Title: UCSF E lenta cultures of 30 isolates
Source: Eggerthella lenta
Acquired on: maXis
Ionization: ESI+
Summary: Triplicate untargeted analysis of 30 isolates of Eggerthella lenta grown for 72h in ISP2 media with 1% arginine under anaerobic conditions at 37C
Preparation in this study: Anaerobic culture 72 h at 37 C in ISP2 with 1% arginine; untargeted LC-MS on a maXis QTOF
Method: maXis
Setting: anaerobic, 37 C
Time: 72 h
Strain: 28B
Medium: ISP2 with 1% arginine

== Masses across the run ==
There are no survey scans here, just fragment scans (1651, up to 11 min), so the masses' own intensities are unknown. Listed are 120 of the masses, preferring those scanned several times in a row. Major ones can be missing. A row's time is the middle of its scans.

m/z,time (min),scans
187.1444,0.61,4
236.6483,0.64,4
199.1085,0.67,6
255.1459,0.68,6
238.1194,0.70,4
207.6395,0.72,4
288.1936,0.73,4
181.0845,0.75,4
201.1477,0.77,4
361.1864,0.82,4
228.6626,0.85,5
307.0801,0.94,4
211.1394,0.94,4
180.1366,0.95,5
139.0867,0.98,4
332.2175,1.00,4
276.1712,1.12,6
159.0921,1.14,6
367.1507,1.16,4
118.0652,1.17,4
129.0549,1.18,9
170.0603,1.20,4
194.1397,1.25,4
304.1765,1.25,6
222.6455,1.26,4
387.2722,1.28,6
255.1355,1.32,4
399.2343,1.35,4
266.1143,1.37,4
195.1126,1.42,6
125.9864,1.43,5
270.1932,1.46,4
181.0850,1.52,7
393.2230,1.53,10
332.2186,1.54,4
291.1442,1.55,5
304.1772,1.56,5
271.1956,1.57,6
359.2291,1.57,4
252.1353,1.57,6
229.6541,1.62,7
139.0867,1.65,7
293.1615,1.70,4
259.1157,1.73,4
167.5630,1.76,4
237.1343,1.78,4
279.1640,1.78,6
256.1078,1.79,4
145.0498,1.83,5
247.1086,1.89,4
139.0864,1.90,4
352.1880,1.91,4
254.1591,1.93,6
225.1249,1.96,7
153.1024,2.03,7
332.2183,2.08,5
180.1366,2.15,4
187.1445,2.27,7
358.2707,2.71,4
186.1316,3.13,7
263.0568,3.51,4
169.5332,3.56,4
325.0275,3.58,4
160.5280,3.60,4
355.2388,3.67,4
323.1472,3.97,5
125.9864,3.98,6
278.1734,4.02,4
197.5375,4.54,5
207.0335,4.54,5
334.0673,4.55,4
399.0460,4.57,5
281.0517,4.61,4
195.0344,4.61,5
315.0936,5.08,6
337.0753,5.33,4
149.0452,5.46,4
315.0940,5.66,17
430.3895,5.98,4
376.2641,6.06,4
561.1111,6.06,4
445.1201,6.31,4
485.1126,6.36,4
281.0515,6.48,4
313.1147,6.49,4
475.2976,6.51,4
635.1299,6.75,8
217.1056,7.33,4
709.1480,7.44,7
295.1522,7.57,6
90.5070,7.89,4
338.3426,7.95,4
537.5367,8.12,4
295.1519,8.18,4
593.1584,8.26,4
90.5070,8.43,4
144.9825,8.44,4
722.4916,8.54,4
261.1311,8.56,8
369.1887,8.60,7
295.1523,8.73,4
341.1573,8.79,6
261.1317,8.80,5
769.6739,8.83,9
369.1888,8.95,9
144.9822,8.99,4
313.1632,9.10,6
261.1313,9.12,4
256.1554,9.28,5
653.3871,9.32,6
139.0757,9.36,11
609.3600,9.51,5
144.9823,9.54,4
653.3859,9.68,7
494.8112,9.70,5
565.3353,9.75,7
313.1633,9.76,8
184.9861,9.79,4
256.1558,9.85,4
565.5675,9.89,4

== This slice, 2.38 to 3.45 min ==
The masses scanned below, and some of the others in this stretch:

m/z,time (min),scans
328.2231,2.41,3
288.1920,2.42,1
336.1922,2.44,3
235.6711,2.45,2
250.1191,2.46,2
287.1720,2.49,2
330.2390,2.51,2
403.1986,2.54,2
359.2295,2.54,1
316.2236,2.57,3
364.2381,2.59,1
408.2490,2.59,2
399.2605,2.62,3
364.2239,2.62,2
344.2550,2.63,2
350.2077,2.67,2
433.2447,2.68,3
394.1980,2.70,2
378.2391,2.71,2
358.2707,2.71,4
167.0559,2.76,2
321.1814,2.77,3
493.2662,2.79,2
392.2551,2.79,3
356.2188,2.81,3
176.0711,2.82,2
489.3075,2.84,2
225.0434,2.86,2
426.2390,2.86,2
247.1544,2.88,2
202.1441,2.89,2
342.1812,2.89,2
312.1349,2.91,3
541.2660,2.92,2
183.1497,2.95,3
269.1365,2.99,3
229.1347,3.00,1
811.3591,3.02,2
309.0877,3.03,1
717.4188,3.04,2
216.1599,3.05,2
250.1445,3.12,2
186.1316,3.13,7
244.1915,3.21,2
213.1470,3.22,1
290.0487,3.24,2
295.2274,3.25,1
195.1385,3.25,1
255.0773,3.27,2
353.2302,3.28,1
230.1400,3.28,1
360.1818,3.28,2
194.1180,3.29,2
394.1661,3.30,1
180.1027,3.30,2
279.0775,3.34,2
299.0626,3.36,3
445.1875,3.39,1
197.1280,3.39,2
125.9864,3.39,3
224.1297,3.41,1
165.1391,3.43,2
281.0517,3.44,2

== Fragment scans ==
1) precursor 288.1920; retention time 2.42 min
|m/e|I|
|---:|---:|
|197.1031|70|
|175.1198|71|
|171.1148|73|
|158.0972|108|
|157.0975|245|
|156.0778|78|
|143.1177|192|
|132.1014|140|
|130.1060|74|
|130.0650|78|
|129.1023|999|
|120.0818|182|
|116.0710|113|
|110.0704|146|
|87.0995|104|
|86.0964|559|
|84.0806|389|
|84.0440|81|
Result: Ion C13H26N3O4+, likely [M+H]+ of C13H25N3O4; structure open.
Peak formulas, by exact mass: m/z 158.0972 C11H12N+; m/z 157.0975 C7H13N2O2+ (C6H13NO2 lost); m/z 156.0778 C6H10N3O2+ (C7H16O2 lost); m/z 143.1177 C7H15N2O+ (C6H11NO3 lost); m/z 132.1014 C6H14NO2+ (C7H12N2O2 lost); m/z 130.0650 C9H8N+; m/z 129.1023 C6H13N2O+ (C7H13NO3 lost); m/z 120.0818 C8H10N+; m/z 116.0710 C5H10NO2+ (C8H16N2O2 lost); m/z 86.0964 C5H12N+; m/z 84.0806 C5H10N+; m/z 84.0440 C4H6NO+
Chance of each structure for C13H25N3O4 [M+H]+: Gly-Val-Ile, CCC(C)C(NC(=O)C(NC(=O)CN)C(C)C)C(=O)O: 0.06; Gly-Val-Leu, CC(C)CC(NC(=O)C(NC(=O)CN)C(C)C)C(=O)O: 0.04; not listed: 0.90

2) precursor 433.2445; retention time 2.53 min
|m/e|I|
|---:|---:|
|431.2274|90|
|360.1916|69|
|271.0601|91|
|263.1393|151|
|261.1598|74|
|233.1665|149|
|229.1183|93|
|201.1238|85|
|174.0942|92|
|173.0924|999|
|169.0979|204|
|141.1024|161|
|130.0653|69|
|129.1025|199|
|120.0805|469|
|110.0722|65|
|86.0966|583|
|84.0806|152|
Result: Ion C22H33N4O5+, likely [M+H]+ of C22H32N4O5; structure open.
Peak formulas, by exact mass: m/z 360.1916 C19H26N3O4+ (C3H7NO lost); m/z 263.1393 C14H19N2O3+ (C8H14N2O2 lost); m/z 261.1598 C15H21N2O2+ (C7H12N2O3 lost); m/z 233.1665 C14H21N2O+; m/z 229.1183 C10H17N2O4+; m/z 201.1238 C9H17N2O3+; m/z 173.0924 C7H13N2O3+; m/z 169.0979 C8H13N2O2+; m/z 141.1024 C7H13N2O+; m/z 130.0653 C9H8N+; m/z 129.1025 C6H13N2O+; m/z 120.0805 C8H10N+; m/z 110.0722 C5H8N3+; m/z 86.0966 C5H12N+; m/z 84.0806 C5H10N+

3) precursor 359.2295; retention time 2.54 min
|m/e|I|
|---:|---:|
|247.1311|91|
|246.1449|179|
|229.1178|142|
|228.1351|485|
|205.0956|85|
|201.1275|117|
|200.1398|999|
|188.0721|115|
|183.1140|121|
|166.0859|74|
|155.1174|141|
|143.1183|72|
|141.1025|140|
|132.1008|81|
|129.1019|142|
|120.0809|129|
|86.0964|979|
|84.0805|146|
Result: Tentatively Leu-Asn-Ile, CCC(C)C(NC(=O)C(CC(N)=O)NC(=O)C(N)CC(C)C)C(=O)O or a related isomer (C16H30N4O5, [M+H]+).
Peak formulas, by exact mass: m/z 246.1449 C10H20N3O4+ (C6H11NO lost); m/z 229.1178 C10H17N2O4+ (C6H14N2O lost); m/z 228.1351 C10H18N3O3+ (C6H13NO2 lost); m/z 201.1275 C14H17O+; m/z 200.1398 C9H18N3O2+ (C7H13NO3 lost); m/z 188.0721 C11H10NO2+; m/z 183.1140 C9H15N2O2+ (C7H16N2O3 lost); m/z 166.0859 C9H12NO2+ (C7H19N3O3 lost); m/z 155.1174 C8H15N2O+; m/z 143.1183 C7H15N2O+; m/z 141.1025 C7H13N2O+; m/z 129.1019 C6H13N2O+; m/z 120.0809 C8H10N+; m/z 86.0964 C5H12N+; m/z 84.0805 C5H10N+

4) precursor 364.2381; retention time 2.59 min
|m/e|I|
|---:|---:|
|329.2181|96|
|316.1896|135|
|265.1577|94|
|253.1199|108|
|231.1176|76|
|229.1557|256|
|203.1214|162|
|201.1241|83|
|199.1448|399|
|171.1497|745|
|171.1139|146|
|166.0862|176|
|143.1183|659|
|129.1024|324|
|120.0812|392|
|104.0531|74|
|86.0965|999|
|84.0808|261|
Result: Fragments with one fitting formula: 120.0812 C8H10N+, 86.0965 C5H12N+, 84.0808 C5H10N+. Formula: undetermined. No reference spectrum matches.

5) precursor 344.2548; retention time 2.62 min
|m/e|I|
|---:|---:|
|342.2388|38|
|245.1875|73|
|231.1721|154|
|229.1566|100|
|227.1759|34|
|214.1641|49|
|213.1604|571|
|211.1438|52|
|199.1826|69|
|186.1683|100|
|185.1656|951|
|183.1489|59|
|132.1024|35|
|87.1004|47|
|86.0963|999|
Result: Tentatively Val-Leu-Ile, CCC(C)C(NC(=O)C(CC(C)C)NC(=O)C(N)C(C)C)C(=O)O or a related isomer (C17H33N3O4, [M+H]+). Class: Polypeptides.
Peak formulas, by exact mass: m/z 245.1875 C12H25N2O3+ (C5H9NO lost); m/z 231.1721 C11H23N2O3+ (C6H11NO lost); m/z 229.1566 C14H19N3+•; m/z 213.1604 C11H21N2O2+ (C6H13NO2 lost); m/z 211.1438 C11H19N2O2+ (C6H15NO2 lost); m/z 185.1656 C10H21N2O+ (C7H13NO3 lost); m/z 183.1489 C10H19N2O+ (C7H15NO3 lost); m/z 86.0963 C5H12N+

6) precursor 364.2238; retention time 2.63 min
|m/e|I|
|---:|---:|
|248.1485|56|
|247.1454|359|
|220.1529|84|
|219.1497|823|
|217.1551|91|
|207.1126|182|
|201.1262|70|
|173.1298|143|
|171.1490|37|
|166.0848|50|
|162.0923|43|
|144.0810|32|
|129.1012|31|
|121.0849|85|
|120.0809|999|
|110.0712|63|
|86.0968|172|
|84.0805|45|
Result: Tentatively Val-Phe-Val, CC(C)C(N)C(=O)NC(Cc1ccccc1)C(=O)NC(C(=O)O)C(C)C or a related isomer (C19H29N3O4, [M+H]+). Class: Polypeptides.
Peak formulas, by exact mass: m/z 247.1454 C14H19N2O2+ (C5H11NO2 lost); m/z 219.1497 C13H19N2O+ (C6H11NO3 lost); m/z 217.1551 C10H21N2O3+ (C9H9NO lost); m/z 207.1126 C11H15N2O2+ (C8H15NO2 lost); m/z 173.1298 C8H17N2O2+ (C11H13NO2 lost); m/z 162.0923 C10H12NO+; m/z 120.0809 C8H10N+; m/z 110.0712 C5H8N3+; m/z 86.0968 C5H12N+; m/z 84.0805 C5H10N+

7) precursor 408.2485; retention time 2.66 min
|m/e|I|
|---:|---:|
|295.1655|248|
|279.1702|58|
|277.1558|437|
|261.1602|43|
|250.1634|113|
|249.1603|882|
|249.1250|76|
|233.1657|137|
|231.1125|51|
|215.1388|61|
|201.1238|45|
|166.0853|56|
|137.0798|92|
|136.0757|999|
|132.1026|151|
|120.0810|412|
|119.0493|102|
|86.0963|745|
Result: Tentatively Tyr-Leu-Ile, CCC(C)C(NC(=O)C(CC(C)C)NC(=O)C(N)Cc1ccc(O)cc1)C(=O)O or a related isomer (C21H33N3O5, [M+H]+).
Peak formulas, by exact mass: m/z 295.1655 C15H23N2O4+ (C6H11NO lost); m/z 279.1702 C15H23N2O3+ (C6H11NO2 lost); m/z 277.1558 C15H21N2O3+ (C6H13NO2 lost); m/z 261.1602 C15H21N2O2+ (C6H13NO3 lost); m/z 249.1603 C14H21N2O2+ (C7H13NO3 lost); m/z 249.1250 C13H17N2O3+ (C8H17NO2 lost); m/z 233.1657 C14H21N2O+ (C7H13NO4 lost); m/z 231.1125 C13H15N2O2+ (C8H19NO3 lost); m/z 215.1388 C10H19N2O3+ (C11H15NO2 lost); m/z 201.1238 C9H17N2O3+; m/z 136.0757 C8H10NO+; m/z 132.1026 C6H14NO2+; m/z 120.0810 C8H10N+; m/z 119.0493 C8H7O+; m/z 86.0963 C5H12N+

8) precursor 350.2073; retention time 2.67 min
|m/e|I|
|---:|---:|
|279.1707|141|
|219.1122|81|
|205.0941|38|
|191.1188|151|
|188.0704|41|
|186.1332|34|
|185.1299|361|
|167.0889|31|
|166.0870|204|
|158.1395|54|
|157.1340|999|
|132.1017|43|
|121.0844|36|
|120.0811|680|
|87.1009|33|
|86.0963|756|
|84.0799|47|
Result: Tentatively Ala-Leu-Phe, CC(C)CC(NC(=O)C(C)N)C(=O)NC(Cc1ccccc1)C(=O)O or a related isomer (C18H27N3O4, [M+H]+).
Peak formulas, by exact mass: m/z 279.1707 C15H23N2O3+ (C3H5NO lost); m/z 219.1122 C12H15N2O2+ (C6H13NO2 lost); m/z 191.1188 C11H15N2O+ (C7H13NO3 lost); m/z 188.0704 C11H10NO2+ (C7H18N2O2 lost); m/z 185.1299 C9H17N2O2+ (C9H11NO2 lost); m/z 166.0870 C9H12NO2+ (C9H16N2O2 lost); m/z 157.1340 C8H17N2O+ (C10H11NO3 lost); m/z 132.1017 C6H14NO2+; m/z 120.0811 C8H10N+; m/z 86.0963 C5H12N+; m/z 84.0799 C5H10N+
Chance of each structure for C18H27N3O4 [M+H]+: Ala-Leu-Phe, CC(C)CC(NC(=O)C(C)N)C(=O)NC(Cc1ccccc1)C(=O)O: 0.40; Ala-Ile-Phe, CCC(C)C(NC(=O)C(C)N)C(=O)NC(Cc1ccccc1)C(=O)O: 0.04; Ala-Phe-Leu, CC(C)CC(NC(=O)C(Cc1ccccc1)NC(=O)C(C)N)C(=O)O: 0.03; not listed: 0.53

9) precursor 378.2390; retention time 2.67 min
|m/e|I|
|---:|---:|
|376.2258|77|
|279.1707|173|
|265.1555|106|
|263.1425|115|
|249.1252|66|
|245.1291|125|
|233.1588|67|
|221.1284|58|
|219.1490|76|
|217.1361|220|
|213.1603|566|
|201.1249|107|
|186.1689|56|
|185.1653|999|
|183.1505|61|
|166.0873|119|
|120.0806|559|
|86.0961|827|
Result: Tentatively Val-Leu-Phe, CC(C)CC(NC(=O)C(N)C(C)C)C(=O)NC(Cc1ccccc1)C(=O)O or a related isomer (C20H31N3O4, [M+H]+).
Peak formulas, by exact mass: m/z 279.1707 C15H23N2O3+ (C5H9NO lost); m/z 265.1555 C14H21N2O3+ (C6H11NO lost); m/z 263.1425 C19H19O+; m/z 249.1252 C13H17N2O3+ (C7H15NO lost); m/z 245.1291 C14H17N2O2+ (C6H15NO2 lost); m/z 221.1284 C12H17N2O2+ (C8H15NO2 lost); m/z 219.1490 C13H19N2O+ (C7H13NO3 lost); m/z 213.1603 C11H21N2O2+ (C9H11NO2 lost); m/z 201.1249 C9H17N2O3+ (C11H15NO lost); m/z 185.1653 C10H21N2O+ (C10H11NO3 lost); m/z 183.1505 C10H19N2O+ (C10H13NO3 lost); m/z 166.0873 C9H12NO2+; m/z 120.0806 C8H10N+; m/z 86.0961 C5H12N+

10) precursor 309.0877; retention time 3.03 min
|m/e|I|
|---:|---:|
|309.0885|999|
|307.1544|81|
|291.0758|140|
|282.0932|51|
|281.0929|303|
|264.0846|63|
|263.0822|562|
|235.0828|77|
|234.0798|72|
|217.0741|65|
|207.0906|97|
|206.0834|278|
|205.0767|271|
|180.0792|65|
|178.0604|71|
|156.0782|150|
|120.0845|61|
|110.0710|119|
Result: Ion C17H13N2O4+, likely [M+H]+ of C17H12N2O4; structure open.
Peak formulas, by exact mass: m/z 309.0885 C17H13N2O4+ precursor; m/z 291.0758 C17H11N2O3+ (H2O lost); m/z 281.0929 C16H13N2O3+ (CO lost); m/z 263.0822 C16H11N2O2+ (CH2O2 lost); m/z 234.0798 C15H10N2O+•; m/z 206.0834 C14H10N2+•; m/z 205.0767 C14H9N2+ (C3H4O4 lost)
Chance of each structure for C17H12N2O4 [M+H]+: Flazin, O=C(O)c1cc2c([nH]c3ccccc32)c(-c2ccc(CO)o2)n1: 0.52; O=C1c2ncccc2-c2[nH]c(=O)c3cc(CO)c(CO)cc3c21: 0.03; not listed: 0.45

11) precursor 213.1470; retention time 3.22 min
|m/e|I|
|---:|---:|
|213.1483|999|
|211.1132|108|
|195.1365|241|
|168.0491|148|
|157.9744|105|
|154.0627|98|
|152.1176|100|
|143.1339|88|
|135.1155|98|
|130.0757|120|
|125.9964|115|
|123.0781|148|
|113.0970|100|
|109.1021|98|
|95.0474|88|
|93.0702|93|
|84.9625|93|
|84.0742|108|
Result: Mass differences fit H2O to 195.1365. Fragments with one fitting formula: 93.0702 C7H9+. Formula: undetermined. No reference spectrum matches.

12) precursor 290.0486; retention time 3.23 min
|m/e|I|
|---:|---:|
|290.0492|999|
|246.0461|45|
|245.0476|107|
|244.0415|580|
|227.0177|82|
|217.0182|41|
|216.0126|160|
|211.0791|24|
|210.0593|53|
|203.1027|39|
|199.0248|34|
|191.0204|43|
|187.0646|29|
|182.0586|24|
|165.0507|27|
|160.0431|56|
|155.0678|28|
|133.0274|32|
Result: Tentative composition C14H12NO4S+. A better scan would help confirm this.

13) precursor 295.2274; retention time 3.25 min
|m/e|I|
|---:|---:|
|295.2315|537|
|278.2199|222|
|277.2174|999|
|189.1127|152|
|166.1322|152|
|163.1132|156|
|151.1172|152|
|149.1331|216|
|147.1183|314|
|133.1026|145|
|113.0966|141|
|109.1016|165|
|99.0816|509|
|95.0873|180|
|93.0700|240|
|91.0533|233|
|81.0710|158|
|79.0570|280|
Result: Mass differences fit H2O to 277.2174. Fragments with one fitting formula: 149.1331 C11H17+, 113.0966 C7H13O+, 109.1016 C8H13+, 99.0816 C6H11O+, 93.0700 C7H9+, 81.0710 C6H9+. Formula: undetermined. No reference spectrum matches.

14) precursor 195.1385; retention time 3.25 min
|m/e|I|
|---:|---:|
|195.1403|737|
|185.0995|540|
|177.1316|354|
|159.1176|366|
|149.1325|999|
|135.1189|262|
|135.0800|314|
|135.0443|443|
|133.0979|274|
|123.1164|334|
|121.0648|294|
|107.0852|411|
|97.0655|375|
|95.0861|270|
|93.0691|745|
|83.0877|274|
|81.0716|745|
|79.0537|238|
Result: Mass differences fit 2 H2O to 159.1176, CH2O2 to 149.1325. Fragments with one fitting formula: 149.1325 C11H17+, 123.1164 C9H15+, 107.0852 C8H11+, 97.0655 C6H9O+, 95.0861 C7H11+, 79.0537 C6H7+. Formula: undetermined. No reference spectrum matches.

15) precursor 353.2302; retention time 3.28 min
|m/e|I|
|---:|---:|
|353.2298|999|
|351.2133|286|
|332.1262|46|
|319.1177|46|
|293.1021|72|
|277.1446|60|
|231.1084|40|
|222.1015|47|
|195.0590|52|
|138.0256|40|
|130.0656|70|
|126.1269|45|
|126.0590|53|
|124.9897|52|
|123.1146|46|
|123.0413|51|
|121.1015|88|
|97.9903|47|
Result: Fragments with one fitting formula: 130.0656 C9H8N+, 121.1015 C9H13+. Formula: undetermined. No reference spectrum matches.

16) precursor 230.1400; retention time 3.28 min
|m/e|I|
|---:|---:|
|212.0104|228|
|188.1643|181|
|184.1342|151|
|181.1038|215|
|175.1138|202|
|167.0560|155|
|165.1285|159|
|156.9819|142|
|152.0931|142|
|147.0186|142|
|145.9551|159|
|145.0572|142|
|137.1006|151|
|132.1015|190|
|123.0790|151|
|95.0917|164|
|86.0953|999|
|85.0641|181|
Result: Tentative composition C11H20NO4+. The call may need more than this one scan. Some main peaks are unassigned, so the spectrum may be mixed.

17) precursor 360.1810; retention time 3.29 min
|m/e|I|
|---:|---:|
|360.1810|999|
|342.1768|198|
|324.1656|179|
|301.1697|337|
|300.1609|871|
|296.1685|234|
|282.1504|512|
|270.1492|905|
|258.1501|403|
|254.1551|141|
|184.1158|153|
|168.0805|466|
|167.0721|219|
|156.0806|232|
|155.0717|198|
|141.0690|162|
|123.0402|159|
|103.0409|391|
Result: Ion C20H26NO5+, likely [M+H]+ of C20H25NO5; structure open.
Peak formulas, by exact mass: m/z 360.1810 C20H26NO5+ precursor; m/z 301.1697 C18H23NO3+•; m/z 300.1609 C18H22NO3+ (C2H4O2 lost); m/z 282.1504 C18H20NO2+ (C2H6O3 lost); m/z 270.1492 C17H20NO2+ (C3H6O3 lost); m/z 258.1501 C16H20NO2+ (C4H6O3 lost); m/z 254.1551 C17H20NO+ (C3H6O4 lost); m/z 168.0805 C12H10N+ (C8H16O5 lost); m/z 156.0806 C11H10N+; m/z 103.0409 C7H5N+•

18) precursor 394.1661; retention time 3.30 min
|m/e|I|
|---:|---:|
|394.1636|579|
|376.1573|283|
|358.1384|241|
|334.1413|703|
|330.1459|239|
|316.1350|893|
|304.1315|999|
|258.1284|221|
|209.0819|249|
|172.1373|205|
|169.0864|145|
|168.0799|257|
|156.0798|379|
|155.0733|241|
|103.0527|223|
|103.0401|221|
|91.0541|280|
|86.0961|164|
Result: Tentative composition C23H24NO5+.
Peak formulas, by exact mass: m/z 394.1636 C23H24NO5+ precursor; m/z 376.1573 C23H22NO4+ (H2O lost); m/z 330.1459 C19H22O5+•; m/z 316.1350 C21H18NO2+ (C2H6O3 lost); m/z 304.1315 C17H20O5+•; m/z 258.1284 C19H16N+ (C4H8O5 lost); m/z 209.0819 C11H13O4+ (C12H11NO lost); m/z 169.0864 C9H13O3+; m/z 155.0733 C11H9N+•; m/z 103.0401 C4H7O3+; m/z 91.0541 C7H7+; m/z 86.0961 C5H12N+

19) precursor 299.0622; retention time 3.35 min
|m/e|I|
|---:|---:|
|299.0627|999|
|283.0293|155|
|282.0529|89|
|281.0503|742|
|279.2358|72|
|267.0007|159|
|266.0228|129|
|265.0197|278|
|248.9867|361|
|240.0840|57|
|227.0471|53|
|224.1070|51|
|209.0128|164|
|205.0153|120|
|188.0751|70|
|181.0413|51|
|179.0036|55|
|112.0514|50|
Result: Mass differences fit H2O to 281.0503. Formula: undetermined. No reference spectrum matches.

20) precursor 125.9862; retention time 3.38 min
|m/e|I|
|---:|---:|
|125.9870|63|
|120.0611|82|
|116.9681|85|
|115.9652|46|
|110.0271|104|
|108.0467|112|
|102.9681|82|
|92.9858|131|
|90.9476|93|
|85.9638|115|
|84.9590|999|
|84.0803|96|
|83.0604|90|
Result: Reads as inorganic or metal-containing ion.

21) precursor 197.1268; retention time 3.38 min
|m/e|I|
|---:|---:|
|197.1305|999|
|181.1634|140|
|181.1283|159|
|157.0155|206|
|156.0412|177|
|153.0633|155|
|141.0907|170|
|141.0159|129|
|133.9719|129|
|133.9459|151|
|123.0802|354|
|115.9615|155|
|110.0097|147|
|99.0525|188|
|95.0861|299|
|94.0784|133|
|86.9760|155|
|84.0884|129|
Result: Formula: undetermined. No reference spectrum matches.

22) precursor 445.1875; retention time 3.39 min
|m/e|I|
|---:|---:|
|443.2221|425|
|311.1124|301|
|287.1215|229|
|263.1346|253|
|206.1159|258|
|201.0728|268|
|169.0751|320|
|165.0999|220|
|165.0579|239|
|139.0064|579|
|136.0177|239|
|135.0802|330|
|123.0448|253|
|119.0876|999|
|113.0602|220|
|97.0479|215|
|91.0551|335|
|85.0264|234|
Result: Tentative composition C22H30NaO8+. A better scan would help confirm this. Some main peaks are unassigned, so the spectrum may be mixed.

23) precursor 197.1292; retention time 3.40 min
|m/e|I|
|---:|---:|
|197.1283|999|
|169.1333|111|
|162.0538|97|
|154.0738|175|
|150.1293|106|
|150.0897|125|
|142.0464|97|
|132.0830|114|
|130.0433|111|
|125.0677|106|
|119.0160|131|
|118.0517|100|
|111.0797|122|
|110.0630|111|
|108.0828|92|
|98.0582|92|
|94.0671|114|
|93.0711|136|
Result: Tentative composition C10H17N2O2+.

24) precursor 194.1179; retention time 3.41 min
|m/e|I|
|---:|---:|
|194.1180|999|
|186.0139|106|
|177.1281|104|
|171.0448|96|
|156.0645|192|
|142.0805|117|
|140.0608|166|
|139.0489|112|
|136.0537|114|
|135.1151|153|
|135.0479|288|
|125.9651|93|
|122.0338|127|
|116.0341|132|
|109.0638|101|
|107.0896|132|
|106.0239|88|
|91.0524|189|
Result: Tentative composition C11H16NO2+. Some main peaks are unassigned, so the spectrum may be mixed.

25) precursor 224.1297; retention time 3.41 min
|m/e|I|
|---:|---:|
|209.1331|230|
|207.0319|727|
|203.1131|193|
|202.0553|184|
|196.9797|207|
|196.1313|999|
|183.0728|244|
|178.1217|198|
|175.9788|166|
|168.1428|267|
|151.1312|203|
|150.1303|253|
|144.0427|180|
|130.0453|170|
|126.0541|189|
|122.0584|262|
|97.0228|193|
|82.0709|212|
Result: Ion formula C12H18NO3+; adduct and structure open. A better scan would help confirm this. Some main peaks are unassigned, so the spectrum may be mixed.

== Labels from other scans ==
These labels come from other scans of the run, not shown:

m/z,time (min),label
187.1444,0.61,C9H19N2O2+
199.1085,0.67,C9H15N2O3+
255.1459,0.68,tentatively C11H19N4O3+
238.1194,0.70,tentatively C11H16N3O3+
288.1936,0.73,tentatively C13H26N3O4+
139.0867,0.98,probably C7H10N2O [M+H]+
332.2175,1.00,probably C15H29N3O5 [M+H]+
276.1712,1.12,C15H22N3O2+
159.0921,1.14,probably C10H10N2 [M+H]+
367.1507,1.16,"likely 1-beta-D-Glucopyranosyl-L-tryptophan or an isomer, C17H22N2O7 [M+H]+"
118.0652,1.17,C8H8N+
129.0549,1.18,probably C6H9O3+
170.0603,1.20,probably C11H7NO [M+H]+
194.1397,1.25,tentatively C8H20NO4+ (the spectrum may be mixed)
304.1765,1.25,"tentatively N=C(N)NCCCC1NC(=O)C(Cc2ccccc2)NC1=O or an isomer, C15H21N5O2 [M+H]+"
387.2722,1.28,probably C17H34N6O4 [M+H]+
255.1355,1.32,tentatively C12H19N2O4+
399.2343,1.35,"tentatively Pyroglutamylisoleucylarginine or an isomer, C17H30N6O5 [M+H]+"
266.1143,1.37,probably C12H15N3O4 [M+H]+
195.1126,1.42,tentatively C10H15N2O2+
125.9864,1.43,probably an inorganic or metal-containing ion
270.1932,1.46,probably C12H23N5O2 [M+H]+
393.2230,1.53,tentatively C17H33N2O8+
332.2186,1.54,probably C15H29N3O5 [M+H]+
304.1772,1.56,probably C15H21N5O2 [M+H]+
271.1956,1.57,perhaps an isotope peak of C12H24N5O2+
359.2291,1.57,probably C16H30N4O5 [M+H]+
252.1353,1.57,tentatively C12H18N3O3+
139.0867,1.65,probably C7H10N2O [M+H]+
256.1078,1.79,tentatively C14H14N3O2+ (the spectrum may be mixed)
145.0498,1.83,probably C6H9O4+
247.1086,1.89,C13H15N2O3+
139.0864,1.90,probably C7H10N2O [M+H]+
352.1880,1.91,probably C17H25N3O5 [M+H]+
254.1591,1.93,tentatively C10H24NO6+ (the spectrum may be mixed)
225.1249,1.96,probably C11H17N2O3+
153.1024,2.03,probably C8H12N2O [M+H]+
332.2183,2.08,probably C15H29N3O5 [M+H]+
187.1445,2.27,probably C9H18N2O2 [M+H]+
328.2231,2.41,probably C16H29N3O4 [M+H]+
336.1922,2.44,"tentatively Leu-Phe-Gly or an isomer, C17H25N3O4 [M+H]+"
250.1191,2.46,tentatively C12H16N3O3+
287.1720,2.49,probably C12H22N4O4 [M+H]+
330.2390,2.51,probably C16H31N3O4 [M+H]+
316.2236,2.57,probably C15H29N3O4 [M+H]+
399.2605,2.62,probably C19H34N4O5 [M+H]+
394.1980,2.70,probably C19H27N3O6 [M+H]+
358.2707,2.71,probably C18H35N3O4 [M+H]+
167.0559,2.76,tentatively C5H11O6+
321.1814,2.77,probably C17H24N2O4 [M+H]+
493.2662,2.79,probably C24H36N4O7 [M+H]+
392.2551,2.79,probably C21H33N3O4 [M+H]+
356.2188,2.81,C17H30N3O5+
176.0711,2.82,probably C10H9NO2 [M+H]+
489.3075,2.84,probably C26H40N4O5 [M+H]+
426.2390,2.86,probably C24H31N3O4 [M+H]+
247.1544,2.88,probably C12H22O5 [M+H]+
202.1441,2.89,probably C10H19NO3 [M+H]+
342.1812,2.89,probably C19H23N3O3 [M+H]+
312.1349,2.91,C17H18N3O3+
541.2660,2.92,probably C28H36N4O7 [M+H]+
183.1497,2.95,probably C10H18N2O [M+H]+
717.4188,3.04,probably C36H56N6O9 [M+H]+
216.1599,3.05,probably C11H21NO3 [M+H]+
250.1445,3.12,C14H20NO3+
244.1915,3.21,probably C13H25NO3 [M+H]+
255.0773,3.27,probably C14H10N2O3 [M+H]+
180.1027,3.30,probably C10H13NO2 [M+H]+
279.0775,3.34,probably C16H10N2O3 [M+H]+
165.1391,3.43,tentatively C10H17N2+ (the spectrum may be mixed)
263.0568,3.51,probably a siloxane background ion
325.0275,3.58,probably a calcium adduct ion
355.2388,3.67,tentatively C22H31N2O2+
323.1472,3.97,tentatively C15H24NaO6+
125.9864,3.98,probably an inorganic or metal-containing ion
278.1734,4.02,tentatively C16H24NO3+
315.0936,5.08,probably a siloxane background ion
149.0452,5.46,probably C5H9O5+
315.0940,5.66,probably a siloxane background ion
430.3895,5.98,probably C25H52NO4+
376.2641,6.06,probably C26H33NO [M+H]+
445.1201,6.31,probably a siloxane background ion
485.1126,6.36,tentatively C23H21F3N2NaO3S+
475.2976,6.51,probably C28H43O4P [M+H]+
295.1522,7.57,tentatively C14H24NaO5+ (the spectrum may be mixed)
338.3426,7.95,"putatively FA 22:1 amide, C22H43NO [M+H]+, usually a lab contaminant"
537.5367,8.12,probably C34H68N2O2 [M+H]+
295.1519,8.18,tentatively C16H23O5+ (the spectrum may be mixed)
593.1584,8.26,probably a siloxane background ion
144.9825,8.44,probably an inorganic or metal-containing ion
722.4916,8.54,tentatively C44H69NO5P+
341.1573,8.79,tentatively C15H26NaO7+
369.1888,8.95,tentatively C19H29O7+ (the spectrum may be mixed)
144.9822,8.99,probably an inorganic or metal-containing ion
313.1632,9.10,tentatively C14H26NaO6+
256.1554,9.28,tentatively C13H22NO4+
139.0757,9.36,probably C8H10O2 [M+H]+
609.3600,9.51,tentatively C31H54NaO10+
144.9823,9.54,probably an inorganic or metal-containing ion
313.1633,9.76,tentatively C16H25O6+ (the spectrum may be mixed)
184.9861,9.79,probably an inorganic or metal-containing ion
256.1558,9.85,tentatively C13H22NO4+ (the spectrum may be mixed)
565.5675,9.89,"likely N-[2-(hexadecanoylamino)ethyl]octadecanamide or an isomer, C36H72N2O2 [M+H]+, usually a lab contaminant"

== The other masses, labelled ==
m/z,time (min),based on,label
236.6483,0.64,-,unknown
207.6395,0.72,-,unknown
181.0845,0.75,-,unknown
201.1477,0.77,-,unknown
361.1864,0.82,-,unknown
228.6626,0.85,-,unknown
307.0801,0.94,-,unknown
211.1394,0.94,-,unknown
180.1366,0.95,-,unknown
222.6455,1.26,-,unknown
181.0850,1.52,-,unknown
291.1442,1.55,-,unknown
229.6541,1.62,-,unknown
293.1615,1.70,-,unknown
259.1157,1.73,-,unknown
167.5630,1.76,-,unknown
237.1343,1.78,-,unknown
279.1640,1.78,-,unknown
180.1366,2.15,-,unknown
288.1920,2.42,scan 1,probably C13H25N3O4 [M+H]+
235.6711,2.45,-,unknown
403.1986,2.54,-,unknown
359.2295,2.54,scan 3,"tentatively Leu-Asn-Ile or an isomer, C16H30N4O5 [M+H]+"
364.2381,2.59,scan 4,unknown
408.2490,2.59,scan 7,"tentatively Tyr-Leu-Ile or an isomer, C21H33N3O5 [M+H]+"
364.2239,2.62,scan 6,"tentatively Val-Phe-Val or an isomer, C19H29N3O4 [M+H]+"
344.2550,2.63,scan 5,"tentatively Val-Leu-Ile or an isomer, C17H33N3O4 [M+H]+"
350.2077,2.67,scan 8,"tentatively Ala-Leu-Phe or an isomer, C18H27N3O4 [M+H]+"
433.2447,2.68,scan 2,probably C22H32N4O5 [M+H]+
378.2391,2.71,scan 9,"tentatively Val-Leu-Phe or an isomer, C20H31N3O4 [M+H]+"
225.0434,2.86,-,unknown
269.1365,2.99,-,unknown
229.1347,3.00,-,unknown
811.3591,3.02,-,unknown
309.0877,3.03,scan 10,probably C17H12N2O4 [M+H]+
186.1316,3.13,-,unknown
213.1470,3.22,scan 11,unknown
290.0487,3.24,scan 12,tentatively C14H12NO4S+
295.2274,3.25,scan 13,unknown
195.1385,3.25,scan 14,unknown
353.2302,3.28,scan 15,unknown
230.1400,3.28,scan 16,tentatively C11H20NO4+ (the spectrum may be mixed)
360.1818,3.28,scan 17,probably C20H25NO5 [M+H]+
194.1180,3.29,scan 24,tentatively C11H16NO2+ (the spectrum may be mixed)
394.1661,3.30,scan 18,tentatively C23H24NO5+
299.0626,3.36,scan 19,unknown
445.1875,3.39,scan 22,tentatively C22H30NaO8+ (the spectrum may be mixed)
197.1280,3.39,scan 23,tentatively C10H17N2O2+
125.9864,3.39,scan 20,probably an inorganic or metal-containing ion
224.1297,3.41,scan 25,probably C12H18NO3+ (the spectrum may be mixed)
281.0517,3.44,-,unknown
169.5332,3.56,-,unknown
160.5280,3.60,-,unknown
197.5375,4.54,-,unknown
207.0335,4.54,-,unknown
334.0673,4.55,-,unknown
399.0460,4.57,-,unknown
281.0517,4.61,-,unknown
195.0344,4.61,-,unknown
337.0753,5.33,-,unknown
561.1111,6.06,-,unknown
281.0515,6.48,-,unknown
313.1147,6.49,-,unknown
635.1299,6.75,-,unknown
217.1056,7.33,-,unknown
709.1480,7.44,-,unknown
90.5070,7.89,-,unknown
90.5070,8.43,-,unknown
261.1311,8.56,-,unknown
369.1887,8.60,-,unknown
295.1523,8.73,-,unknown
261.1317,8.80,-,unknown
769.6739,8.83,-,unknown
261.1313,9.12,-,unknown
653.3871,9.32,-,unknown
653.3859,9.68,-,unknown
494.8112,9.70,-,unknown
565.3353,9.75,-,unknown